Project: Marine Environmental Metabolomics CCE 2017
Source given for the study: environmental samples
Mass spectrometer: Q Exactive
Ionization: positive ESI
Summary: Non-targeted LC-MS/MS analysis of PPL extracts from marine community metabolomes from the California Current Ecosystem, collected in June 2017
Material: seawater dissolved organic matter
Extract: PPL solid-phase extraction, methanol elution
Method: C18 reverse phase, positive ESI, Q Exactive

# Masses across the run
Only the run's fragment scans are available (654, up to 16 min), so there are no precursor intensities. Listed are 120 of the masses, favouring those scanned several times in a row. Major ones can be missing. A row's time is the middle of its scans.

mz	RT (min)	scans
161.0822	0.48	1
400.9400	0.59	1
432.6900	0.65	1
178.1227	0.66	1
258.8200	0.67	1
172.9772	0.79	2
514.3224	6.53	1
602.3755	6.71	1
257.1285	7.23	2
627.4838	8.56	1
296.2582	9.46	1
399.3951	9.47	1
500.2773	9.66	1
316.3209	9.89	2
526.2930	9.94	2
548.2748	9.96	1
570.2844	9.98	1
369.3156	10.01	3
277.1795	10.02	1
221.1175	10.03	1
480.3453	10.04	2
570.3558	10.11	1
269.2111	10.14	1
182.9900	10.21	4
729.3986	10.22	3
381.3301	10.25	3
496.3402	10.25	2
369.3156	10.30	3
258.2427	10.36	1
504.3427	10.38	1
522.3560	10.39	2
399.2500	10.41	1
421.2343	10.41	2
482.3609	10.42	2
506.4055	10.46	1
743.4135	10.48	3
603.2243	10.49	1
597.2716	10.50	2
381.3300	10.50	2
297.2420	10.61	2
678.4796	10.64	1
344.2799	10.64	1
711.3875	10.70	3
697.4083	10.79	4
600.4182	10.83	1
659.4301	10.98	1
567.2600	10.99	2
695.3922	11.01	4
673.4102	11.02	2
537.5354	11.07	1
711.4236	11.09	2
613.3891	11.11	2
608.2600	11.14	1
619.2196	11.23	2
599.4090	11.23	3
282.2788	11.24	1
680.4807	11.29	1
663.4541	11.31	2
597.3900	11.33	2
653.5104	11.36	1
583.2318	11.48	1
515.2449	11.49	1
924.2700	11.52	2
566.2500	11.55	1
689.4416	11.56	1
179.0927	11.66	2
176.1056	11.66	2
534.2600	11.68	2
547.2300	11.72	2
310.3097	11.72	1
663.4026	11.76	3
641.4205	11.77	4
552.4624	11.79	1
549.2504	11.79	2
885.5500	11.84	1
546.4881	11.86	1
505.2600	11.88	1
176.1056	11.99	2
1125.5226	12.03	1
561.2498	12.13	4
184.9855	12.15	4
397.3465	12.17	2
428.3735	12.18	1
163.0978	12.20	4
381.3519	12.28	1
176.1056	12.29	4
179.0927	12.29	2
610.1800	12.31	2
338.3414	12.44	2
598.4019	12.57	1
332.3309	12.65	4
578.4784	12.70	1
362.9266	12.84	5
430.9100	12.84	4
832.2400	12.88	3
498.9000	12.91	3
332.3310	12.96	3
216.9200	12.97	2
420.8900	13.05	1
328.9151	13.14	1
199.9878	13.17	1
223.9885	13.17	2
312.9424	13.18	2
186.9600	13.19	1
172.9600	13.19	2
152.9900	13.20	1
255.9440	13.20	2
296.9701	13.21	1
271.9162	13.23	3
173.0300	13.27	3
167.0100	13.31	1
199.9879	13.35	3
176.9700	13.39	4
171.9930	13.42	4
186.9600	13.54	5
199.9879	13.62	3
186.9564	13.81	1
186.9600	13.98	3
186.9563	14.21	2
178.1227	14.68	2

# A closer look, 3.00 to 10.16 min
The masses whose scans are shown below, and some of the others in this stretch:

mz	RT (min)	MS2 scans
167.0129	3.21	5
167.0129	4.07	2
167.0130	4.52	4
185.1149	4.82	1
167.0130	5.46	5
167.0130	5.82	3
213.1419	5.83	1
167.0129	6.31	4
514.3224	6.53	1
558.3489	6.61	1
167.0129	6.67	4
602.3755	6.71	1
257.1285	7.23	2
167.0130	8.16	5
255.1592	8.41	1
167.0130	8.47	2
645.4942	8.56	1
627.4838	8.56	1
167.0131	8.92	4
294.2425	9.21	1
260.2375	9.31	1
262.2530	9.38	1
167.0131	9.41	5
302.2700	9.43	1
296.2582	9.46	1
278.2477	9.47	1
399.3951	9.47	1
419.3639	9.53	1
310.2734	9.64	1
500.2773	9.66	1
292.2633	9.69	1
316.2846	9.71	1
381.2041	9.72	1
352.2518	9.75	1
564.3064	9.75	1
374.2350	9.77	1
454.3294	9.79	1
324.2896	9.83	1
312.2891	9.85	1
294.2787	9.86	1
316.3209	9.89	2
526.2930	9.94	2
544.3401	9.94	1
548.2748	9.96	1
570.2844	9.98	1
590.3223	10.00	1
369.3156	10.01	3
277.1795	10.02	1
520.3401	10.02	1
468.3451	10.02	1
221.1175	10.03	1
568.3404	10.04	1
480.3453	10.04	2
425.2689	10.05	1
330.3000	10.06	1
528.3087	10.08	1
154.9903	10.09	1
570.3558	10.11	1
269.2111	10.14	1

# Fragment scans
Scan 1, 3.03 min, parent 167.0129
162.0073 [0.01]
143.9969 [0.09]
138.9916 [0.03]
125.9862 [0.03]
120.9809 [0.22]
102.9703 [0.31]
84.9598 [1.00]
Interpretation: Likely inorganic or metal-containing ion.

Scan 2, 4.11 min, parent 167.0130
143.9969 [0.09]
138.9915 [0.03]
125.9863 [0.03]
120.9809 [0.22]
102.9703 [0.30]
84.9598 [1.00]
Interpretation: Likely inorganic or metal-containing ion.

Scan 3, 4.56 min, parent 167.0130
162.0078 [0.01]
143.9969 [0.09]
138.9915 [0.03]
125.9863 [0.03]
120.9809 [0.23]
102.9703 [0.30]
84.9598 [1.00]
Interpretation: Likely inorganic or metal-containing ion.

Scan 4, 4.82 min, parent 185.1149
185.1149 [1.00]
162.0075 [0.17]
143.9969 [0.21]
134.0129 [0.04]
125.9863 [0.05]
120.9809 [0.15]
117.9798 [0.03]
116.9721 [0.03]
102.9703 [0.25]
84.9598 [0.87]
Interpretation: Likely inorganic or metal-containing ion. This scan alone may not settle the call.

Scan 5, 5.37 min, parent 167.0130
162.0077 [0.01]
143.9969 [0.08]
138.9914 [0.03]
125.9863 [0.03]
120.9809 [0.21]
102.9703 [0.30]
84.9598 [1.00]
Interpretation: Likely inorganic or metal-containing ion.

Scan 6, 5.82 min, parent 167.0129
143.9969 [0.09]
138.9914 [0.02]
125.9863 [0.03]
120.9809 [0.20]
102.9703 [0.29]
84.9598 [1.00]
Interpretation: Likely inorganic or metal-containing ion.

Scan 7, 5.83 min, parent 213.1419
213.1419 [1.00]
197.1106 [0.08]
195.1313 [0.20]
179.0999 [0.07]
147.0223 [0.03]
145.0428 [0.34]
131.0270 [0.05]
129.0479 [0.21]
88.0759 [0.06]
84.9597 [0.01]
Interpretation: Mass differences fit H2O to 195.1313. No formula scored well. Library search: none.

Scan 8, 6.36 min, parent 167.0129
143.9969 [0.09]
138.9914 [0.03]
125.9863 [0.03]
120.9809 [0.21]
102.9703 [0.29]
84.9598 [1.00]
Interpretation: Likely inorganic or metal-containing ion.

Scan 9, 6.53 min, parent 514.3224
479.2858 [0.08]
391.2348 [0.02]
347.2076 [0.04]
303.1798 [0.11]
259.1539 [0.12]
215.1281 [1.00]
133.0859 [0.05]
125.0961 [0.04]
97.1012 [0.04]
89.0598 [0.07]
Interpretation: Likely formula C23H44O11 ([M+NH4]+, ion C23H48NO11+).
Candidates for C23H44O11 [M+NH4]+, with the chance of each: O=C(O)CCCCCCCC(=O)OCCOCCOCCOCCOCCOCCOCCO (in silico): 0.15; O=C(CCCCCCCC(=O)OCCOCCOCCOCCO)OCCOCCOCCO (in silico): 0.07; other: 0.78
Peak formulas, by exact mass: 89.0598 C4H9O2+; 125.0961 C8H13O+; 133.0859 C6H13O3+; 215.1281 C11H19O4+; 259.1539 C13H23O5+; 479.2858 C23H43O10+

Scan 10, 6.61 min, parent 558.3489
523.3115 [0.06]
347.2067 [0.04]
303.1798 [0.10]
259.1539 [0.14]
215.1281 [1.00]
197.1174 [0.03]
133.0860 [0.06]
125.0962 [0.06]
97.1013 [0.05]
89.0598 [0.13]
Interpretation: Likely formula C25H48O12 ([M+NH4]+, ion C25H52NO12+).
Candidates for C25H48O12 [M+NH4]+, with the chance of each: O=C(O)CCCCCCCC(=O)OCCOCCOCCOCCOCCOCCOCCOCCO (in silico): 0.13; O=C(CCCCCCCC(=O)OCCOCCOCCOCCO)OCCOCCOCCOCCO (in silico): 0.09; other: 0.78
Peak formulas, by exact mass: 89.0598 C4H9O2+; 97.1013 C7H13+; 125.0962 C8H13O+; 133.0860 C6H13O3+; 215.1281 C11H19O4+; 259.1539 C13H23O5+; 303.1798 C15H27O6+; 523.3115 C25H47O11+

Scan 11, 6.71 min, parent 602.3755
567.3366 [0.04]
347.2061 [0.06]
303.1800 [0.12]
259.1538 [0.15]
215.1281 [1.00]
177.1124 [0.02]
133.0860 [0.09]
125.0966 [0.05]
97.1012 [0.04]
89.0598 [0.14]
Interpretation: Likely formula C27H52O13 ([M+NH4]+, ion C27H56NO13+).
Candidates for C27H52O13 [M+NH4]+, with the chance of each: O=C(O)CCCCCCCC(=O)OCCOCCOCCOCCOCCOCCOCCOCCOCCO (in silico): 0.15; O=C(CCCCCCCC(=O)OCCOCCOCCOCCOCCO)OCCOCCOCCOCCO (in silico): 0.07; other: 0.78
Peak formulas, by exact mass: 89.0598 C4H9O2+; 125.0966 C8H13O+; 133.0860 C6H13O3+; 215.1281 C11H19O4+; 259.1538 C13H23O5+; 303.1800 C15H27O6+; 567.3366 C27H51O12+

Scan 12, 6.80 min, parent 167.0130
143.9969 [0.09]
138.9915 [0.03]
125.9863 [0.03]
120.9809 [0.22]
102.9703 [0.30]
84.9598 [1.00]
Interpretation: Likely inorganic or metal-containing ion.

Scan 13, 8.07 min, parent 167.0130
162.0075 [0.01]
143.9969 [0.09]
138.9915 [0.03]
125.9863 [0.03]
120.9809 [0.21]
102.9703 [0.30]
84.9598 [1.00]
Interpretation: Likely inorganic or metal-containing ion.

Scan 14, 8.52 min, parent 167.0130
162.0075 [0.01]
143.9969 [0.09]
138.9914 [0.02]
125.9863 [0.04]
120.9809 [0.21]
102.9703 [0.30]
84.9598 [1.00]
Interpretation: Likely inorganic or metal-containing ion.

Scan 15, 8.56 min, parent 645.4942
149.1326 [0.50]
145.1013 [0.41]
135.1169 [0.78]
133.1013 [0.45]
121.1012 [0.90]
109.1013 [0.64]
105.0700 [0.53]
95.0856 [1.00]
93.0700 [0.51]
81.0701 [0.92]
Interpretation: Best ion formula, uncertain: C36H69O9+. This ion alone may not settle the call.
Peak formulas, by exact mass: 81.0701 C6H9+; 93.0700 C7H9+; 95.0856 C7H11+; 105.0700 C8H9+; 109.1013 C8H13+; 121.1012 C9H13+; 133.1013 C10H13+; 135.1169 C10H15+; 145.1013 C11H13+; 149.1326 C11H17+

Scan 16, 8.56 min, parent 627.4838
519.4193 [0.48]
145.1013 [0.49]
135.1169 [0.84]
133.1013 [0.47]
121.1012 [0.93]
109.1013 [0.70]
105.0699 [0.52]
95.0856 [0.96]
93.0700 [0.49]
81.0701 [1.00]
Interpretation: Likely formula C36H66O8 ([M+H]+, ion C36H67O8+).
Peak formulas, by exact mass: 81.0701 C6H9+; 93.0700 C7H9+; 95.0856 C7H11+; 105.0699 C8H9+; 109.1013 C8H13+; 121.1012 C9H13+; 133.1013 C10H13+; 135.1169 C10H15+; 145.1013 C11H13+

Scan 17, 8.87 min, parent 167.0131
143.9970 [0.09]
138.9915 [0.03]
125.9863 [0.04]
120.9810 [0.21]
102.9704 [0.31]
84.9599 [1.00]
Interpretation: Likely inorganic or metal-containing ion.

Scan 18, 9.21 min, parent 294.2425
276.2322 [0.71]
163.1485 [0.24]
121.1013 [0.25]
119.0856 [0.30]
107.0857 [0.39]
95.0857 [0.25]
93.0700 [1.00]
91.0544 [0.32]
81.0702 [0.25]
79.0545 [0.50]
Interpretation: Tentatively the lipid SPB 18:4;O2 (C18H31NO2, [M+H]+).
Peak formulas, by exact mass: 79.0545 C6H7+; 81.0702 C6H9+; 91.0544 C7H7+; 93.0700 C7H9+; 95.0857 C7H11+; 107.0857 C8H11+; 119.0856 C9H11+; 121.1013 C9H13+; 163.1485 C12H19+; 276.2322 C18H30NO+

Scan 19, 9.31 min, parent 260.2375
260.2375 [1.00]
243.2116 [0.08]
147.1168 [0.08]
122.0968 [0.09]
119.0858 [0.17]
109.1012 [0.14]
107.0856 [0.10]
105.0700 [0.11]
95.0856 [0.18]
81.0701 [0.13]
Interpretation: Likely formula C18H29N ([M+H]+, ion C18H30N+).
Peak formulas, by exact mass: 81.0701 C6H9+; 95.0856 C7H11+; 105.0700 C8H9+; 107.0856 C8H11+; 109.1012 C8H13+; 119.0858 C9H11+; 122.0968 C8H12N+; 147.1168 C11H15+; 243.2116 C18H27+; 260.2375 precursor

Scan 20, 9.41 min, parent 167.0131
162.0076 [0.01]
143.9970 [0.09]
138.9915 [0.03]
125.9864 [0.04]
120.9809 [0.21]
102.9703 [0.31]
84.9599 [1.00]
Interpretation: Likely inorganic or metal-containing ion.

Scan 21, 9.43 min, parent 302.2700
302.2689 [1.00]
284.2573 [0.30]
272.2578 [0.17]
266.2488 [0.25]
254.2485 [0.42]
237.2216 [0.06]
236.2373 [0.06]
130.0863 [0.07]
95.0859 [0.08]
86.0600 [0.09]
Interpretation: Best ion formula, uncertain: C17H36NO3+.
Peak formulas, by exact mass: 86.0600 C4H8NO+; 95.0859 C7H11+; 130.0863 C6H12NO2+; 236.2373 C16H30N+; 237.2216 C16H29O+; 254.2485 C16H32NO+; 266.2488 C17H32NO+; 272.2578 C16H34NO2+; 302.2689 precursor

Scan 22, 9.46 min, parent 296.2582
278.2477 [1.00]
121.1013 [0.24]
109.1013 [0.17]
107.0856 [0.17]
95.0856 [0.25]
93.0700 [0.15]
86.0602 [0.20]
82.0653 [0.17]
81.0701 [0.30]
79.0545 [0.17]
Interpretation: Tentatively the lipid SPB 18:3;O2 (C18H33NO2, [M+H]+).
Peak formulas, by exact mass: 79.0545 C6H7+; 81.0701 C6H9+; 82.0653 C5H8N+; 86.0602 C4H8NO+; 93.0700 C7H9+; 95.0856 C7H11+; 107.0856 C8H11+; 109.1013 C8H13+; 121.1013 C9H13+; 278.2477 C18H32NO+

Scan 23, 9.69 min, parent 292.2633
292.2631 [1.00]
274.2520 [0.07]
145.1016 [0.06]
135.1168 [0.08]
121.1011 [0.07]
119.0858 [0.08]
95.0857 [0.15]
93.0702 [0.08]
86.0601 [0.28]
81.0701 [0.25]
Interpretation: The ion is C19H34NO+.
Peak formulas, by exact mass: 81.0701 C6H9+; 86.0601 C4H8NO+; 93.0702 C7H9+; 95.0857 C7H11+; 119.0858 C9H11+; 121.1011 C9H13+; 135.1168 C10H15+; 145.1016 C11H13+; 292.2631 precursor

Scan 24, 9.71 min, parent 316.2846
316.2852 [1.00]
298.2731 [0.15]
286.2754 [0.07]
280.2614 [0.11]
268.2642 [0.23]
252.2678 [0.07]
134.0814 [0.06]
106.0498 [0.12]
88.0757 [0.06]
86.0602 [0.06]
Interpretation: Tentatively CCCCCCCCCCCCCCCNC(CO)C(=O)O or a related isomer (C18H37NO3, [M+H]+).
Peak formulas, by exact mass: 86.0602 C4H8NO+; 88.0757 C4H10NO+; 106.0498 C3H8NO3+; 134.0814 C5H12NO3+; 268.2642 C17H34NO+; 316.2852 precursor

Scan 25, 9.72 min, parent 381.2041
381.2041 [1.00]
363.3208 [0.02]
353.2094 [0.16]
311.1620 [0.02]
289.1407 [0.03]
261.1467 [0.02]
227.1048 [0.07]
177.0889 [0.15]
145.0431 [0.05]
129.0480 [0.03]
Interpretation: Likely formula C22H30O4 ([M+Na]+, ion C22H30NaO4+).
Candidates for C22H30O4 [M+Na]+, with the chance of each: CC(C=CC=C(C)C(=O)CC12OC1(C)CC(O)CC2(C)C)=CC=CC=O (in silico): 0.17; other: 0.83
Peak formulas, by exact mass: 177.0889 C9H14NaO2+; 227.1048 C13H16NaO2+; 261.1467 C14H22NaO3+; 289.1407 C15H22NaO4+; 311.1620 C18H24NaO3+; 353.2094 C21H30NaO3+; 381.2041 precursor

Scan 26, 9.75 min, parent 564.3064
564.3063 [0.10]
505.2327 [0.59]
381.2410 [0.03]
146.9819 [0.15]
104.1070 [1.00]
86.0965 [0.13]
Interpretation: Tentatively the lipid LPC 20:5 (C28H48NO7P, [M+Na]+). This scan alone may not settle the call.
Peak formulas, by exact mass: 86.0965 C5H12N+; 104.1070 C5H14NO+; 146.9819 C2H5NaO4P+; 505.2327 C25H39NaO7P+; 564.3063 precursor

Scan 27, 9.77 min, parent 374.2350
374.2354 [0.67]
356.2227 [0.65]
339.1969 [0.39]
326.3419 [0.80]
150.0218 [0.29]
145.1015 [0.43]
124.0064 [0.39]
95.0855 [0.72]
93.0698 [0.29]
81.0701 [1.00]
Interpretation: Mass differences fit H2O + NH3 to 339.1969. By mass alone: 145.1015 C11H13+, 95.0855 C7H11+, 93.0698 C7H9+, 81.0701 C6H9+. No formula scored well. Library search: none.

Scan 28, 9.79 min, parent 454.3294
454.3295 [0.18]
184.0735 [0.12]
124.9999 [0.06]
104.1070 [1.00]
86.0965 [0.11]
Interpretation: Probably LPC O-14:0, C22H48NO6P, as [M+H]+.
Peak formulas, by exact mass: 86.0965 C5H12N+; 104.1070 C5H14NO+; 124.9999 C2H6O4P+; 184.0735 C5H15NO4P+; 454.3295 precursor

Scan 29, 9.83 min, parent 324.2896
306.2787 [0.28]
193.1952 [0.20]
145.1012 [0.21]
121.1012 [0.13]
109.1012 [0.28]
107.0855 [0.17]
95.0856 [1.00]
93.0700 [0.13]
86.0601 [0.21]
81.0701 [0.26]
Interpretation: Tentatively the lipid SPB 20:3;O2 (C20H37NO2, [M+H]+).
Peak formulas, by exact mass: 81.0701 C6H9+; 86.0601 C4H8NO+; 93.0700 C7H9+; 95.0856 C7H11+; 107.0855 C8H11+; 109.1012 C8H13+; 121.1012 C9H13+; 145.1012 C11H13+; 193.1952 C14H25+; 306.2787 C20H36NO+

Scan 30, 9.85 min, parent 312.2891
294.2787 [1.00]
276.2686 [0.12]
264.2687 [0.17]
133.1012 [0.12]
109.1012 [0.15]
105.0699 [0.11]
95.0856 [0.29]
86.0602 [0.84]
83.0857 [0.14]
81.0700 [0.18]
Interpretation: Tentatively the lipid SPB 19:2;O2 (C19H37NO2, [M+H]+).
Peak formulas, by exact mass: 81.0700 C6H9+; 83.0857 C6H11+; 86.0602 C4H8NO+; 95.0856 C7H11+; 105.0699 C8H9+; 109.1012 C8H13+; 133.1012 C10H13+; 264.2687 C18H34N+; 276.2686 C19H34N+; 294.2787 C19H36NO+

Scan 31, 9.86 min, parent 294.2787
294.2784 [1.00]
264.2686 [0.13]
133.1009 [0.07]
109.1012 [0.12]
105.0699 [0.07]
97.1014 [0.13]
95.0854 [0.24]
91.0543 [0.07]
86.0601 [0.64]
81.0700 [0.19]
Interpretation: Appears at about the same time as scan 30, and the two masses fit one molecule, C19H37NO2, as [M+H]+ there and [M+H-H2O]+ here. The ion is then C19H36NO+.
Peak formulas, by exact mass: 81.0700 C6H9+; 86.0601 C4H8NO+; 91.0543 C7H7+; 95.0854 C7H11+; 97.1014 C7H13+; 105.0699 C8H9+; 109.1012 C8H13+; 133.1009 C10H13+; 264.2686 C18H34N+; 294.2784 precursor

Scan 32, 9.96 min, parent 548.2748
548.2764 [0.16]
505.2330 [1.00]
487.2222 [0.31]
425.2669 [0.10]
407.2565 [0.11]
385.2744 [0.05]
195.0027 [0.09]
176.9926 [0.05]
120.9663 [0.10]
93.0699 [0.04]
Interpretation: Probably LPE 22:6, C27H44NO7P, as [M+Na]+.
Peak formulas, by exact mass: 93.0699 C7H9+; 176.9926 C3H7NaO5P+; 195.0027 C3H9NaO6P+; 385.2744 C25H37O3+; 487.2222 C25H37NaO6P+; 505.2330 C25H39NaO7P+; 548.2764 precursor

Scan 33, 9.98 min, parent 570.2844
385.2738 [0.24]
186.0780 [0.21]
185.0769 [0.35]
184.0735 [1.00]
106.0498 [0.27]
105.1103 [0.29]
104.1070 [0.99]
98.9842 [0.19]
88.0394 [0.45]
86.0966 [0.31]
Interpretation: Tentatively the lipid LPS 22:6 (C28H44NO9P, [M+H]+). This scan alone may not settle the call.
Peak formulas, by exact mass: 86.0966 C5H12N+; 88.0394 C3H6NO2+; 98.9842 H4O4P+; 104.1070 C5H14NO+; 106.0498 C3H8NO3+; 184.0735 C5H15NO4P+; 385.2738 C25H37O3+

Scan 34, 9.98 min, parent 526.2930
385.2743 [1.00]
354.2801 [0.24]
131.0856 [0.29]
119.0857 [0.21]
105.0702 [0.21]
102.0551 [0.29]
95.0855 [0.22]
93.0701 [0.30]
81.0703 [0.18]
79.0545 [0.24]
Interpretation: Comes out with scan 32, and the two masses fit one molecule, C27H44NO7P, as [M+Na]+ there and [M+H]+ here. Fragments are those of a lysophosphatidylethanolamine. Mass fits LPE 22:6, C27H44NO7P, as [M+H]+. The chain is known only by its carbons and double bonds.
Peak formulas, by exact mass: 79.0545 C6H7+; 81.0703 C6H9+; 93.0701 C7H9+; 95.0855 C7H11+; 102.0551 C4H8NO2+; 105.0702 C8H9+; 119.0857 C9H11+; 131.0856 C10H11+; 354.2801 C24H36NO+; 385.2743 C25H37O3+

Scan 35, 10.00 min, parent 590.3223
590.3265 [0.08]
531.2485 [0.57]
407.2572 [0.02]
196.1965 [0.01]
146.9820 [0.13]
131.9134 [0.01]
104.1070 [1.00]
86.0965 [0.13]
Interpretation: Tentatively the lipid LPC 22:6 (C30H50NO7P, [M+Na]+).
Peak formulas, by exact mass: 86.0965 C5H12N+; 104.1070 C5H14NO+; 146.9820 C2H5NaO4P+; 531.2485 C27H41NaO7P+; 590.3265 precursor

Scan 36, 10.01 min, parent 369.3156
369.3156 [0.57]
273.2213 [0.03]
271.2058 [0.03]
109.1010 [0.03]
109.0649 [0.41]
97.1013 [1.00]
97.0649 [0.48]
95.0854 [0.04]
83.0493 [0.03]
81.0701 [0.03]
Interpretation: The ion is C26H41O+. Class: Steroids and steroid derivatives.
Peak formulas, by exact mass: 97.0649 C6H9O+; 97.1013 C7H13+; 109.0649 C7H9O+; 369.3156 precursor

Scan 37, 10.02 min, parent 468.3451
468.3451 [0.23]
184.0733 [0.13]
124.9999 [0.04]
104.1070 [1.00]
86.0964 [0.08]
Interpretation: Probably LPC O-15:0, C23H50NO6P, as [M+H]+.
Peak formulas, by exact mass: 86.0964 C5H12N+; 104.1070 C5H14NO+; 124.9999 C2H6O4P+; 184.0733 C5H15NO4P+; 468.3451 precursor

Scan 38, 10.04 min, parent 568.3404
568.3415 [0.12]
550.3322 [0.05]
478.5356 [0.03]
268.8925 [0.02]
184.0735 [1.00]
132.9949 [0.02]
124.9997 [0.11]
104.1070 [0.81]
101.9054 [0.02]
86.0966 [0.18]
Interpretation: Comes out with scan 35, and the two masses fit one molecule, C30H50NO7P, as [M+Na]+ there and [M+H]+ here. LPC 22:6, C30H50NO7P, [M+H]+; lysophosphatidylcholine by its class-specific fragments. The chain is known only by its carbons and double bonds.
Peak formulas, by exact mass: 86.0966 C5H12N+; 104.1070 C5H14NO+; 124.9997 C2H6O4P+; 184.0735 C5H15NO4P+; 568.3415 precursor

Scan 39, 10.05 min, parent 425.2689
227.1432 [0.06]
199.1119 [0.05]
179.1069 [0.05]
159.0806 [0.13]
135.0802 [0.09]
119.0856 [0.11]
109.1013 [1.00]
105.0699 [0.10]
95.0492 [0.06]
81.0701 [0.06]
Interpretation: Tentatively Apo-10a(2)-fucoxanthinal, CC(C=CC=O)=CC=CC=C(C)C=CC=C(C)C(=O)CC12OC1(C)CC(O)CC2(C)C or a related isomer (C27H36O4, [M+H]+). Class: Prenol lipids.
Candidates for C27H36O4 [M+H]+, with the chance of each: Apo-10a(2)-fucoxanthinal, CC(C=CC=O)=CC=CC=C(C)C=CC=C(C)C(=O)CC12OC1(C)CC(O)CC2(C)C: 0.40; CC(C=CC=O)=CC=CC=C(C)C=CC=C(C)C(=O)CC(=O)C1(C)CC(O)CC1(C)C (in silico): 0.05; other: 0.55
Peak formulas, by exact mass: 81.0701 C6H9+; 95.0492 C6H7O+; 105.0699 C8H9+; 109.1013 C8H13+; 119.0856 C9H11+; 135.0802 C9H11O+; 159.0806 C11H11O+; 179.1069 C11H15O2+; 199.1119 C14H15O+; 227.1432 C16H19O+

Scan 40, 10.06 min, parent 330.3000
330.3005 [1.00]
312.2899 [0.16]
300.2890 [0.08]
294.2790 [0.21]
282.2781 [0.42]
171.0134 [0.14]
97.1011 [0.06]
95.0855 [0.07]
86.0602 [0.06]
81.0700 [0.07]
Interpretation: The ion is C19H40NO3+.
Peak formulas, by exact mass: 81.0700 C6H9+; 86.0602 C4H8NO+; 95.0855 C7H11+; 97.1011 C7H13+; 294.2790 C19H36NO+; 300.2890 C18H38NO2+; 312.2899 C19H38NO2+; 330.3005 precursor

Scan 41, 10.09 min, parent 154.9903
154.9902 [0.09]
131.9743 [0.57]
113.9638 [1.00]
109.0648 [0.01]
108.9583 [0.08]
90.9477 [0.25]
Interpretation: Likely inorganic or metal-containing ion.

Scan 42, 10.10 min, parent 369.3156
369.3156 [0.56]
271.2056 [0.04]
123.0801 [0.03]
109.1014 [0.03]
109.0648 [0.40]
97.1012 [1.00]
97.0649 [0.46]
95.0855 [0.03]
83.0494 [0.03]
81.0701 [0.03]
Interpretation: The ion is C26H41O+.
Peak formulas, by exact mass: 97.0649 C6H9O+; 97.1012 C7H13+; 109.0648 C7H9O+; 271.2056 C19H27O+; 369.3156 precursor

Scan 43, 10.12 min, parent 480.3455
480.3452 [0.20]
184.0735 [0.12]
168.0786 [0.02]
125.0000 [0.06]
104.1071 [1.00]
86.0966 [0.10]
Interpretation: The ion is C24H51NO6P+. Class: Glycerophospholipids.
Peak formulas, by exact mass: 86.0966 C5H12N+; 104.1071 C5H14NO+; 125.0000 C2H6O4P+; 184.0735 C5H15NO4P+; 480.3452 precursor

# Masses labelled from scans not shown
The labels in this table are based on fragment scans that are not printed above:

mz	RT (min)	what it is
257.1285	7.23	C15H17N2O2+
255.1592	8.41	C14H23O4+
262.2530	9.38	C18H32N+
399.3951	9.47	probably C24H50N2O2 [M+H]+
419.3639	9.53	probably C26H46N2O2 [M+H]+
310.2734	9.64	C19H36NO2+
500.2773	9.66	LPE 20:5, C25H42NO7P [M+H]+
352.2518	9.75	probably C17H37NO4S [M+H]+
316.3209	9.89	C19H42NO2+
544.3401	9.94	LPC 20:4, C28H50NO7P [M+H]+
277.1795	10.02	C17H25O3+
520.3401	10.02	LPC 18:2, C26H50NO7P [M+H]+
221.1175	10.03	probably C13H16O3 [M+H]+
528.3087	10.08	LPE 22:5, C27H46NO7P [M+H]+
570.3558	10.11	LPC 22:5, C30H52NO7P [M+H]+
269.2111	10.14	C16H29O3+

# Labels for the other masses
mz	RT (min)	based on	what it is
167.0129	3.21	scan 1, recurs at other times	probably an inorganic or metal-containing ion (perhaps background, or a peak's tail)
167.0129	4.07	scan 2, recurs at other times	probably an inorganic or metal-containing ion (perhaps background, or a peak's tail)
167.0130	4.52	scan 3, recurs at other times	probably an inorganic or metal-containing ion (perhaps background, or a peak's tail)
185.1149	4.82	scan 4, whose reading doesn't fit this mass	unknown
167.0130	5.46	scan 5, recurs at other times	probably an inorganic or metal-containing ion (perhaps background, or a peak's tail)
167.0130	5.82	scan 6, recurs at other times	probably an inorganic or metal-containing ion (perhaps background, or a peak's tail)
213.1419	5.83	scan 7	unknown
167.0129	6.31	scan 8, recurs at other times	probably an inorganic or metal-containing ion (perhaps background, or a peak's tail)
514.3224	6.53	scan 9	probably C23H44O11 [M+NH4]+
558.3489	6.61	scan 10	probably C25H48O12 [M+NH4]+
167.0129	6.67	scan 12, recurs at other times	probably an inorganic or metal-containing ion (perhaps background, or a peak's tail)
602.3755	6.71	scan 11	probably C27H52O13 [M+NH4]+
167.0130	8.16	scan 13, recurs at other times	probably an inorganic or metal-containing ion (perhaps background, or a peak's tail)
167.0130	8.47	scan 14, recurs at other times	probably an inorganic or metal-containing ion (perhaps background, or a peak's tail)
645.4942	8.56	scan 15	tentatively C36H69O9+
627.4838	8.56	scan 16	probably C36H66O8 [M+H]+
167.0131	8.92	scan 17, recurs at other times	probably an inorganic or metal-containing ion (perhaps background, or a peak's tail)
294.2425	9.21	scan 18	tentatively SPB 18:4;O2, C18H31NO2 [M+H]+
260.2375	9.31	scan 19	probably C18H29N [M+H]+
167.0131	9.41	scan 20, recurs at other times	probably an inorganic or metal-containing ion (perhaps background, or a peak's tail)
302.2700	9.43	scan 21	tentatively C17H36NO3+
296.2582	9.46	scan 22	tentatively SPB 18:3;O2, C18H33NO2 [M+H]+
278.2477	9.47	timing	probably [M+H-H2O]+ of the molecule that gives 296.2582 (tentatively SPB 18:3;O2)
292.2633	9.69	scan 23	C19H34NO+
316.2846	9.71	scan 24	tentatively CCCCCCCCCCCCCCCNC(CO)C(=O)O or an isomer, C18H37NO3 [M+H]+
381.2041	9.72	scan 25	probably C22H30O4 [M+Na]+
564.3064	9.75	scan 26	tentatively LPC 20:5, C28H48NO7P [M+Na]+
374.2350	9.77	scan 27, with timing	probably [M+Na]+ of the molecule that gives 352.2518 (C17H37NO4S)
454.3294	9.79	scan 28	likely LPC O-14:0, C22H48NO6P [M+H]+
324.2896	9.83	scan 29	tentatively SPB 20:3;O2, C20H37NO2 [M+H]+
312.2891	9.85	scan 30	tentatively SPB 19:2;O2, C19H37NO2 [M+H]+
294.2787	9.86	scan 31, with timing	probably [M+H-H2O]+ of the molecule that gives 312.2891 (tentatively SPB 19:2;O2)
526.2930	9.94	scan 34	LPE 22:6, C27H44NO7P [M+H]+
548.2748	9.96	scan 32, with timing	probably [M+Na]+ of the molecule that gives 526.2930 (LPE 22:6)
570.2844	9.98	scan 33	tentatively LPS 22:6, C28H44NO9P [M+H]+
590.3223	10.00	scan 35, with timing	probably [M+Na]+ of the molecule that gives 568.3404 (LPC 22:6)
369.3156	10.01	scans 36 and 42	C26H41O+
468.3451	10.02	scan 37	likely LPC O-15:0, C23H50NO6P [M+H]+
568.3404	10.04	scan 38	LPC 22:6, C30H50NO7P [M+H]+
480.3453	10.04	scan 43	C24H51NO6P+
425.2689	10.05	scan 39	tentatively Apo-10a(2)-fucoxanthinal or an isomer, C27H36O4 [M+H]+
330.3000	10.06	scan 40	C19H40NO3+
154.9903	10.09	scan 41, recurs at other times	probably an inorganic or metal-containing ion (perhaps background, or a peak's tail)

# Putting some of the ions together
- At 9.46 min, 2 masses probably come from one molecule, tentatively SPB 18:3;O2 (C18H33NO2): 296.2582 [M+H]+ and 278.2477 [M+H-H2O]+.
- At 9.75 min, 2 masses probably come from one molecule, C17H37NO4S: 352.2518 [M+H]+ and 374.2350 [M+Na]+.
- At 9.85 min, 2 masses probably come from one molecule, tentatively SPB 19:2;O2 (C19H37NO2): 312.2891 [M+H]+ and 294.2787 [M+H-H2O]+.
- At 9.94 min, 2 masses probably come from one molecule, LPE 22:6 (C27H44NO7P): 526.2930 [M+H]+ and 548.2748 [M+Na]+.
- At 10.04 min, 2 masses probably come from one molecule, LPC 22:6 (C30H50NO7P): 568.3404 [M+H]+ and 590.3223 [M+Na]+.